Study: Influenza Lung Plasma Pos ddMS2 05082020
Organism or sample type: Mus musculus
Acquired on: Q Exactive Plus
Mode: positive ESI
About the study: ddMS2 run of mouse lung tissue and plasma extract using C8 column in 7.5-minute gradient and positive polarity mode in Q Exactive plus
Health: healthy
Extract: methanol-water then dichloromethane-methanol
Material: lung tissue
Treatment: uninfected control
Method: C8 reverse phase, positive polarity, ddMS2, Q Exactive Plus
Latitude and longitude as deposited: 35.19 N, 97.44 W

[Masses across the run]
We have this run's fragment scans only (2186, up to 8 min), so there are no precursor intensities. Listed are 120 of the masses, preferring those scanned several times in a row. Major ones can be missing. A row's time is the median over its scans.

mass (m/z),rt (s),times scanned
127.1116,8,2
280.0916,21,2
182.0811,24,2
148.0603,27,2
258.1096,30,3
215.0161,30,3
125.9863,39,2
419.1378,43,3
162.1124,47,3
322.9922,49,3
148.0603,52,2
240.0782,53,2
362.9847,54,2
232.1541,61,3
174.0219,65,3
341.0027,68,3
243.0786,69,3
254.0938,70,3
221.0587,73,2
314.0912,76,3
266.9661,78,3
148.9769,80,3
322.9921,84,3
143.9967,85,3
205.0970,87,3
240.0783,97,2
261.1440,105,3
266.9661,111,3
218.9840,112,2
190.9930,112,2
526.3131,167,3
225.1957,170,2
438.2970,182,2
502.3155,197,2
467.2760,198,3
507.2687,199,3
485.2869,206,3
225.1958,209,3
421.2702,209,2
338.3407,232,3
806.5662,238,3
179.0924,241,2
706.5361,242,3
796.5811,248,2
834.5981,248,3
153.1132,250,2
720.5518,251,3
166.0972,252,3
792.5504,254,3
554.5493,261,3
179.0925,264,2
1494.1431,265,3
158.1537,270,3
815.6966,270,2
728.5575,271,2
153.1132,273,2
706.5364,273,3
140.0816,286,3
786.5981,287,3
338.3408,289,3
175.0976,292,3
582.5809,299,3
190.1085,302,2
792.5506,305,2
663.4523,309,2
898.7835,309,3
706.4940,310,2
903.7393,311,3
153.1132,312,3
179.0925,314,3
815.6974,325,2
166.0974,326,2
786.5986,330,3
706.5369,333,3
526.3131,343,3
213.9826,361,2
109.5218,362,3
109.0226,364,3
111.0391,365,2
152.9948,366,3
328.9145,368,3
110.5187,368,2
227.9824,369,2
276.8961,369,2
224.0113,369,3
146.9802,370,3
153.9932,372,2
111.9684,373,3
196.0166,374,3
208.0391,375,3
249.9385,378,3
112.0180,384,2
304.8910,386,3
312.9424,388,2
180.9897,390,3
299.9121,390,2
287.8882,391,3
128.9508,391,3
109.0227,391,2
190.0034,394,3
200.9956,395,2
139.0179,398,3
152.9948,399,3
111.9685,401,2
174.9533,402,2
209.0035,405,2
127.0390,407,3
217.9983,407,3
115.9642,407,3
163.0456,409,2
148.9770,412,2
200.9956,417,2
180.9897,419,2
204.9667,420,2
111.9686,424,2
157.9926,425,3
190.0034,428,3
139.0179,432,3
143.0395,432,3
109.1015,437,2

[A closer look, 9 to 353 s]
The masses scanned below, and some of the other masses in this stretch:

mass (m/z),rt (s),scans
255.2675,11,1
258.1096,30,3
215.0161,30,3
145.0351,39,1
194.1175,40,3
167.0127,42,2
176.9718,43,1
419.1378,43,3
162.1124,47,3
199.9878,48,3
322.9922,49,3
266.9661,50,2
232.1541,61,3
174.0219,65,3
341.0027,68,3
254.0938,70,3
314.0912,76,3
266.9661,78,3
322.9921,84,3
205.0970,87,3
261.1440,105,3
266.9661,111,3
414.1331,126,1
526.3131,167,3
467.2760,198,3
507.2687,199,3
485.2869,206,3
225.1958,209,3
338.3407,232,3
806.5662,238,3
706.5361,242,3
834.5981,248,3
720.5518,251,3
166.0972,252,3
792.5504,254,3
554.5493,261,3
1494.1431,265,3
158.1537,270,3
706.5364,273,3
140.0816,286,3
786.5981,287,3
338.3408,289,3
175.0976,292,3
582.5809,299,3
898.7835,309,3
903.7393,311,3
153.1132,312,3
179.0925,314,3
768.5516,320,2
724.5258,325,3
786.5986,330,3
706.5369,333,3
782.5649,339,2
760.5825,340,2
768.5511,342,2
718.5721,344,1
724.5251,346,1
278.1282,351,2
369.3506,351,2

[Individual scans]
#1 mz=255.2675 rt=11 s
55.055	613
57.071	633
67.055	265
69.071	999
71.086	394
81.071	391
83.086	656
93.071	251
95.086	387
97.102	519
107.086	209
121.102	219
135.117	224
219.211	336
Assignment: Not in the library, but it fragments like FA 18:1 offset by -27.9949 = -CO. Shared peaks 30, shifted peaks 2. Likely C17H34O, observed as [M+H]+. Treat the relationship as a lead only.
Peak assignments: 55.055 = C4H7+; 57.071 = C4H9+; 67.055 = C5H7+; 69.071 = C5H9+; 71.086 = C5H11+; 81.071 = C6H9+; 83.086 = C6H11+; 95.086 = C7H11+; 97.102 = C7H13+

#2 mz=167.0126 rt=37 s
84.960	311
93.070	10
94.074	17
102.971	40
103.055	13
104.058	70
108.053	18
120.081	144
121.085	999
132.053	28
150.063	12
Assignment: Reads as inorganic or metal-containing ion. A better scan would help confirm this.

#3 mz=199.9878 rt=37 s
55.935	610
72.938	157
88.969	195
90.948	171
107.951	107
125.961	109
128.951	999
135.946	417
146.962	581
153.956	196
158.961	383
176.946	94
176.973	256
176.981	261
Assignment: Reads as inorganic or metal-containing ion.

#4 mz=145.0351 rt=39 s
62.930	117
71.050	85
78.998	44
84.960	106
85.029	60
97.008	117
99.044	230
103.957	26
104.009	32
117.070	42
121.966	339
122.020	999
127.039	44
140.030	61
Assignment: No annotation.

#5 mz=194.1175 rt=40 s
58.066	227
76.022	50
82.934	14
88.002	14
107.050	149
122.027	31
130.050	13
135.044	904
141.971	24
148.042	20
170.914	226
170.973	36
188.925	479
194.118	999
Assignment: [M]+ of C11H16NO2; a weak lead is (4-carboxyphenyl)methyl-trimethylazanium, C[N+](C)(C)Cc1ccc(C(=O)O)cc1 or something close to it.
Structure candidates for C11H16NO2 [M]+, most likely first: (4-carboxyphenyl)methyl-trimethylazanium, C[N+](C)(C)Cc1ccc(C(=O)O)cc1 0.45; (3-carboxyphenyl)methyl-trimethylazanium, C[N+](C)(C)Cc1cccc(C(=O)O)c1 0.03; none of these 0.52
Peak assignments: 58.066 = C3H8N+; 107.050 = C7H7O+ (C4H9NO lost); 135.044 = C8H7O2+ (C3H9N lost); 194.118 = C11H16NO2+ precursor

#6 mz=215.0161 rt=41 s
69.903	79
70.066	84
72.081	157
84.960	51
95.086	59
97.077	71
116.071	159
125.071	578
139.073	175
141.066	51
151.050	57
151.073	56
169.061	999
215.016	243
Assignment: Tentative composition C6H8NaO7+. This ion alone may not settle the call. Much of the strong signal is not assigned to this ion.

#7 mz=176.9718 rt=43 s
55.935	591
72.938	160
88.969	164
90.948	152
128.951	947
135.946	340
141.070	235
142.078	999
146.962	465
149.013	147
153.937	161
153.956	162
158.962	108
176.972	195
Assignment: Reads as inorganic or metal-containing ion.

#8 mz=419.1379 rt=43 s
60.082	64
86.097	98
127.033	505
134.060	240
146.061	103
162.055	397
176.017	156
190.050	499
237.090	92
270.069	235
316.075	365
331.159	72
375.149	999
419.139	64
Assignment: Small ions: 86.097 C5H12N+, 60.082 C3H10N+.

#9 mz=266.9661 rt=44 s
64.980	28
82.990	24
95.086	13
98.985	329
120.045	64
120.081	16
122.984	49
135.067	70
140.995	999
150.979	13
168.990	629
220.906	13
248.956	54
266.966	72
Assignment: Tentatively 2,3-Bisphosphoglyceric acid, O=C(O)C(COP(=O)(O)O)OP(=O)(O)O (C3H8O10P2, [M+H]+). Class: Organic phosphonic acids and derivatives.
Structure candidates for C3H8O10P2 [M+H]+, most likely first: 2,3-Bisphosphoglyceric acid, O=C(O)C(COP(=O)(O)O)OP(=O)(O)O 0.66; 1,3-Bisphosphoglyceric acid, O=C(OP(=O)(O)O)C(O)COP(=O)(O)O 0.09; (1,2-dihydroxy-3-oxo-3-phosphonooxypropyl)phosphonic acid, O=C(OP(=O)(O)O)C(O)C(O)P(=O)(O)O 0.03; none of these 0.22
Peak assignments: 98.985 = H4O4P+; 122.984 = C2H4O4P+; 140.995 = C2H6O5P+; 168.990 = C3H6O6P+ (H3PO4 lost); 266.966 = C3H9O10P2+ precursor

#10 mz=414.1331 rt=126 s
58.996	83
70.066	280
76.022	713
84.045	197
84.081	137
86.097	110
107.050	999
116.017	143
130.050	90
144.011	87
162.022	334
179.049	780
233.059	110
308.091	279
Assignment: C17H23N3O7S, seen as [M+H]+. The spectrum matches S-(4-Hydroxybenzyl)glutathione, C(=O)(O)CNC(=O)C(CSCc1ccc(O)cc1)NC(=O)CCC(N)C(=O)O (MSI level 2). Alternative with the same formula: C=CC=CC=CC(=O)NC(CCC(=O)NC(CS)C(=O)NCC(=O)O)C(=O)O. Compound class: Carboxylic acids and derivatives.
Peak assignments: 58.996 = C2H3S+; 76.022 = C2H6NS+; 84.045 = C4H6NO+; 107.050 = C7H7O+; 116.017 = C4H6NOS+; 130.050 = C5H8NO3+; 144.011 = C5H6NO2S+; 179.049 = C5H11N2O3S+; 308.091 = C10H18N3O6S+

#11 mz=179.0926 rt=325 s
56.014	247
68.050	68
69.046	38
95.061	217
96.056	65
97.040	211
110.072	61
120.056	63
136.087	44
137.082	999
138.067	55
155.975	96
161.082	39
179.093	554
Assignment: Tentative composition C8H11N4O+.
Peak assignments: 56.014 = C2H2NO+; 68.050 = C4H6N+; 95.061 = C5H7N2+ (C3H4N2O lost); 96.056 = C4H6N3+ (C4H5NO lost); 97.040 = C4H5N2O+ (C4H6N2 lost); 110.072 = C5H8N3+ (C3H3NO lost); 120.056 = C6H6N3+ (C2H5NO lost); 136.087 = C7H10N3+ (HNCO lost); 137.082 = C6H9N4+ (C2H2O lost); 138.067 = C6H8N3O+ (C2H3N lost); 179.093 = C8H11N4O+ precursor

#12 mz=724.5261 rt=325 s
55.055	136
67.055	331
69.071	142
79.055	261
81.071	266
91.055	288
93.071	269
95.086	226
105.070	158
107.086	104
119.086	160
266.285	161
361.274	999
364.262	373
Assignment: [M+H]+ of PE O-36:5, C41H74NO7P.
Peak assignments: 55.055 = C4H7+; 67.055 = C5H7+; 69.071 = C5H9+; 79.055 = C6H7+; 81.071 = C6H9+; 91.055 = C7H7+; 93.071 = C7H9+; 95.086 = C7H11+; 105.070 = C8H9+; 107.086 = C8H11+; 119.086 = C9H11+; 266.285 = C18H36N+; 361.274 = C23H37O3+; 364.262 = C18H39NO4P+

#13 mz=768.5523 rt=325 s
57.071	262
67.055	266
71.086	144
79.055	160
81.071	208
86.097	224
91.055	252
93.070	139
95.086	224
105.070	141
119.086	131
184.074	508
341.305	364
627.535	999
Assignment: Ion formula C43H79NO8P+; adduct and structure open. Class: Glycerophospholipids.
Peak assignments: 57.071 = C4H9+; 67.055 = C5H7+; 71.086 = C5H11+; 79.055 = C6H7+; 81.071 = C6H9+; 86.097 = C5H12N+; 91.055 = C7H7+; 93.070 = C7H9+; 95.086 = C7H11+; 105.070 = C8H9+; 119.086 = C9H11+; 184.074 = C5H15NO4P+; 627.535 = C41H71O4+

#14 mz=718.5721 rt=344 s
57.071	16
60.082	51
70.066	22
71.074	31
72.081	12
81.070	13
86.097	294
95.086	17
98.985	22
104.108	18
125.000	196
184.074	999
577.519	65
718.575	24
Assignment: [M+H]+ of PC O-32:1, C40H80NO7P (rule-based lipid annotation). Sum composition; the individual chains are not resolved.
Peak assignments: 60.082 = C3H10N+; 86.097 = C5H12N+; 125.000 = C2H6O4P+; 184.074 = C5H15NO4P+; 718.575 = C40H81NO7P+ precursor

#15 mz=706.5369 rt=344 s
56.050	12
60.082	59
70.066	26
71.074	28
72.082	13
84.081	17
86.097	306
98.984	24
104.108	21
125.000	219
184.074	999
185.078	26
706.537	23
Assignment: [M+H]+ of PC 30:0, C38H76NO8P (rule-based lipid annotation). Sum composition; the individual chains are not resolved.
Peak assignments: 60.082 = C3H10N+; 86.097 = C5H12N+; 125.000 = C2H6O4P+; 184.074 = C5H15NO4P+; 706.537 = C38H77NO8P+ precursor

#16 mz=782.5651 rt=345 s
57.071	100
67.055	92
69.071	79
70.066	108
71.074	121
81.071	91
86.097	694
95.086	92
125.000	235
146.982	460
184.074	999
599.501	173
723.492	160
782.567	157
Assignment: Ion formula C42H82NNaO8P+; adduct and structure open. Class: Glycerophospholipids.
Peak assignments: 57.071 = C4H9+; 67.055 = C5H7+; 69.071 = C5H9+; 70.066 = C4H8N+; 81.071 = C6H9+; 86.097 = C5H12N+; 95.086 = C7H11+; 146.982 = C2H5NaO4P+; 599.501 = C37H68NaO4+; 782.567 = C42H82NNaO8P+ precursor

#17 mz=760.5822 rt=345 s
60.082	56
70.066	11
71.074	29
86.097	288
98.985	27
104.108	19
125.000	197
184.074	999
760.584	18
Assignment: Level 3: PC 34:1 | C42H82NO8P | [M+H]+. Sum composition; the individual chains are not resolved.
Peak assignments: 60.082 = C3H10N+; 86.097 = C5H12N+; 125.000 = C2H6O4P+; 184.074 = C5H15NO4P+; 760.584 = C42H83NO8P+ precursor

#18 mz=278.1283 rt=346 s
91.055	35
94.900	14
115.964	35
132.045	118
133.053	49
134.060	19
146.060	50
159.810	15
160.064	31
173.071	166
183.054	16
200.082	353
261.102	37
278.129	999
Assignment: C17H15N3O, [M+H]+: Coelenteramine or an isomer (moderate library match). Nc1ncc(-c2ccc(O)cc2)nc1Cc1ccccc1. (Benzenoids / Phenols).
Peak assignments: 132.045 = C8H6NO+; 146.060 = C9H8NO+; 173.071 = C10H9N2O+; 200.082 = C11H10N3O+ (C6H6 lost); 261.102 = C17H13N2O+ (NH3 lost); 278.129 = C17H16N3O+ precursor

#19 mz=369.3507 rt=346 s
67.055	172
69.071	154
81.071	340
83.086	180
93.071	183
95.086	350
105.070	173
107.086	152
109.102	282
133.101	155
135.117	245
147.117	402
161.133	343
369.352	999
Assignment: Ion formula C27H45+; adduct and structure open. Class: Steroids and steroid derivatives.
Peak assignments: 67.055 = C5H7+; 69.071 = C5H9+; 81.071 = C6H9+; 83.086 = C6H11+; 93.071 = C7H9+; 95.086 = C7H11+; 105.070 = C8H9+; 107.086 = C8H11+; 109.102 = C8H13+; 133.101 = C10H13+; 135.117 = C10H15+; 147.117 = C11H15+; 161.133 = C12H17+; 369.352 = C27H45+ precursor

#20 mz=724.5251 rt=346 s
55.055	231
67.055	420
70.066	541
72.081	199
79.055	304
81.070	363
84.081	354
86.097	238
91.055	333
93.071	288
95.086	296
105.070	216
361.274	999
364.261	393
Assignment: Ion formula C41H75NO7P+; adduct and structure open. Class: Glycerophospholipids.
Peak assignments: 55.055 = C4H7+; 67.055 = C5H7+; 70.066 = C4H8N+; 72.081 = C4H10N+; 79.055 = C6H7+; 81.070 = C6H9+; 84.081 = C5H10N+; 86.097 = C5H12N+; 91.055 = C7H7+; 93.071 = C7H9+; 95.086 = C7H11+; 105.070 = C8H9+; 361.274 = C23H37O3+; 364.261 = C18H39NO4P+

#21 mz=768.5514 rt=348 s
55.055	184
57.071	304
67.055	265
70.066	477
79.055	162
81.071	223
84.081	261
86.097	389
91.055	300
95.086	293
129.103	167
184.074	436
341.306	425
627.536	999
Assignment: Ion formula C43H79NO8P+; adduct and structure open. Class: Glycerophospholipids.
Peak assignments: 55.055 = C4H7+; 57.071 = C4H9+; 67.055 = C5H7+; 70.066 = C4H8N+; 79.055 = C6H7+; 81.071 = C6H9+; 84.081 = C5H10N+; 86.097 = C5H12N+; 91.055 = C7H7+; 95.086 = C7H11+; 184.074 = C5H15NO4P+; 341.306 = C21H41O3+; 627.536 = C41H71O4+

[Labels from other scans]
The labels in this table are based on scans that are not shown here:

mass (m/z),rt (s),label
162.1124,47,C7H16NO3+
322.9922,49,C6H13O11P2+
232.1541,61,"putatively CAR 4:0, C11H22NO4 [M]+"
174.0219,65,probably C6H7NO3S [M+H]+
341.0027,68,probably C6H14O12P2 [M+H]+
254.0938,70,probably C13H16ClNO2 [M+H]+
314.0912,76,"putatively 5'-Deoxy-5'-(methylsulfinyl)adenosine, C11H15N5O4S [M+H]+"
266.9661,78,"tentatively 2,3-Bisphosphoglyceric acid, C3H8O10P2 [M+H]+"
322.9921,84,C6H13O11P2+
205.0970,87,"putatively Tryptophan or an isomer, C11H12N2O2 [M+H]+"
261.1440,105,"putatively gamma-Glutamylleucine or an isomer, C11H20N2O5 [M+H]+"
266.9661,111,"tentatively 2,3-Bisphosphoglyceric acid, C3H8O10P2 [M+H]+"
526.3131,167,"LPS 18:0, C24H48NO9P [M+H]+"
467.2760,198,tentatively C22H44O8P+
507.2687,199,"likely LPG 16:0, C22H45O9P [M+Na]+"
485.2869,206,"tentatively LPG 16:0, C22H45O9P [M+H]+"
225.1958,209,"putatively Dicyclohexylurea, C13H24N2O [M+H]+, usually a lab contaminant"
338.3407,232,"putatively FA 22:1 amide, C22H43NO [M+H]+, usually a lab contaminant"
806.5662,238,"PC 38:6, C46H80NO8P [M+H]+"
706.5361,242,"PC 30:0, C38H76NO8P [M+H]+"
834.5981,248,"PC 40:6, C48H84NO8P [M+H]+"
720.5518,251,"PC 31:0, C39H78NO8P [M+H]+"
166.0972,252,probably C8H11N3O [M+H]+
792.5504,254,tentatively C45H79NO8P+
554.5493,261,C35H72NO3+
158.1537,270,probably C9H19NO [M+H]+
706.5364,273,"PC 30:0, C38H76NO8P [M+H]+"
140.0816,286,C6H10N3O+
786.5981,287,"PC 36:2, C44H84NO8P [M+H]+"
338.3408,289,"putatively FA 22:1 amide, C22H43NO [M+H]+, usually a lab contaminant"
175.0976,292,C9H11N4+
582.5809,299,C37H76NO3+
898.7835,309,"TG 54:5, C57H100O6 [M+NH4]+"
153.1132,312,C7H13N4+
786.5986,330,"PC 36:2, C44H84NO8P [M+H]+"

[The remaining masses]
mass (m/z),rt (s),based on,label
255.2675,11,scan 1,probably C17H34O [M+H]+
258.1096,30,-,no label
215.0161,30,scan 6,tentatively C6H8NaO7+ (the spectrum may be mixed)
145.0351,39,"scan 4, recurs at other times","no label (perhaps background, or a peak's tail)"
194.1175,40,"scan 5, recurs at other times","tentatively (4-carboxyphenyl)methyl-trimethylazanium or an isomer, C11H16NO2 [M]+, usually a lab contaminant (perhaps background, or a peak's tail)"
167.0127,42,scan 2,probably an inorganic or metal-containing ion
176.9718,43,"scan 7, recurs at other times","probably an inorganic or metal-containing ion (perhaps background, or a peak's tail)"
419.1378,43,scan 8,no label
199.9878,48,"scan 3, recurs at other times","probably an inorganic or metal-containing ion (perhaps background, or a peak's tail)"
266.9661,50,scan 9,"tentatively 2,3-Bisphosphoglyceric acid, C3H8O10P2 [M+H]+"
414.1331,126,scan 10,"putatively S-(4-Hydroxybenzyl)glutathione or an isomer, C17H23N3O7S [M+H]+"
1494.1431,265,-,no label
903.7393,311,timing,probably [M+Na]+ of the molecule that gives 898.7835 (TG 54:5)
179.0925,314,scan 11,tentatively C8H11N4O+
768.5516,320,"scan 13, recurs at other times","C43H79NO8P+ (perhaps background, or a peak's tail)"
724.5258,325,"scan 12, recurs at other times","PE O-36:5, C41H74NO7P [M+H]+ (perhaps background, or a peak's tail)"
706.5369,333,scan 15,"PC 30:0, C38H76NO8P [M+H]+"
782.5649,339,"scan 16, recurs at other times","C42H82NNaO8P+ (perhaps background, or a peak's tail)"
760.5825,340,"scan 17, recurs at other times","PC 34:1, C42H82NO8P [M+H]+ (perhaps background, or a peak's tail)"
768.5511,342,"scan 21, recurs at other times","C43H79NO8P+ (perhaps background, or a peak's tail)"
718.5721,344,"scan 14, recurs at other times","PC O-32:1, C40H80NO7P [M+H]+ (perhaps background, or a peak's tail)"
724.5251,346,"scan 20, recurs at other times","C41H75NO7P+ (perhaps background, or a peak's tail)"
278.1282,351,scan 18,"tentatively Coelenteramine or an isomer, C17H15N3O [M+H]+"
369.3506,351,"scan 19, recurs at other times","C27H45+ (perhaps background, or a peak's tail)"

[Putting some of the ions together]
- At 309 s, 2 masses probably come from one molecule, TG 54:5 (C57H100O6): 898.7835 [M+NH4]+ and 903.7393 [M+Na]+.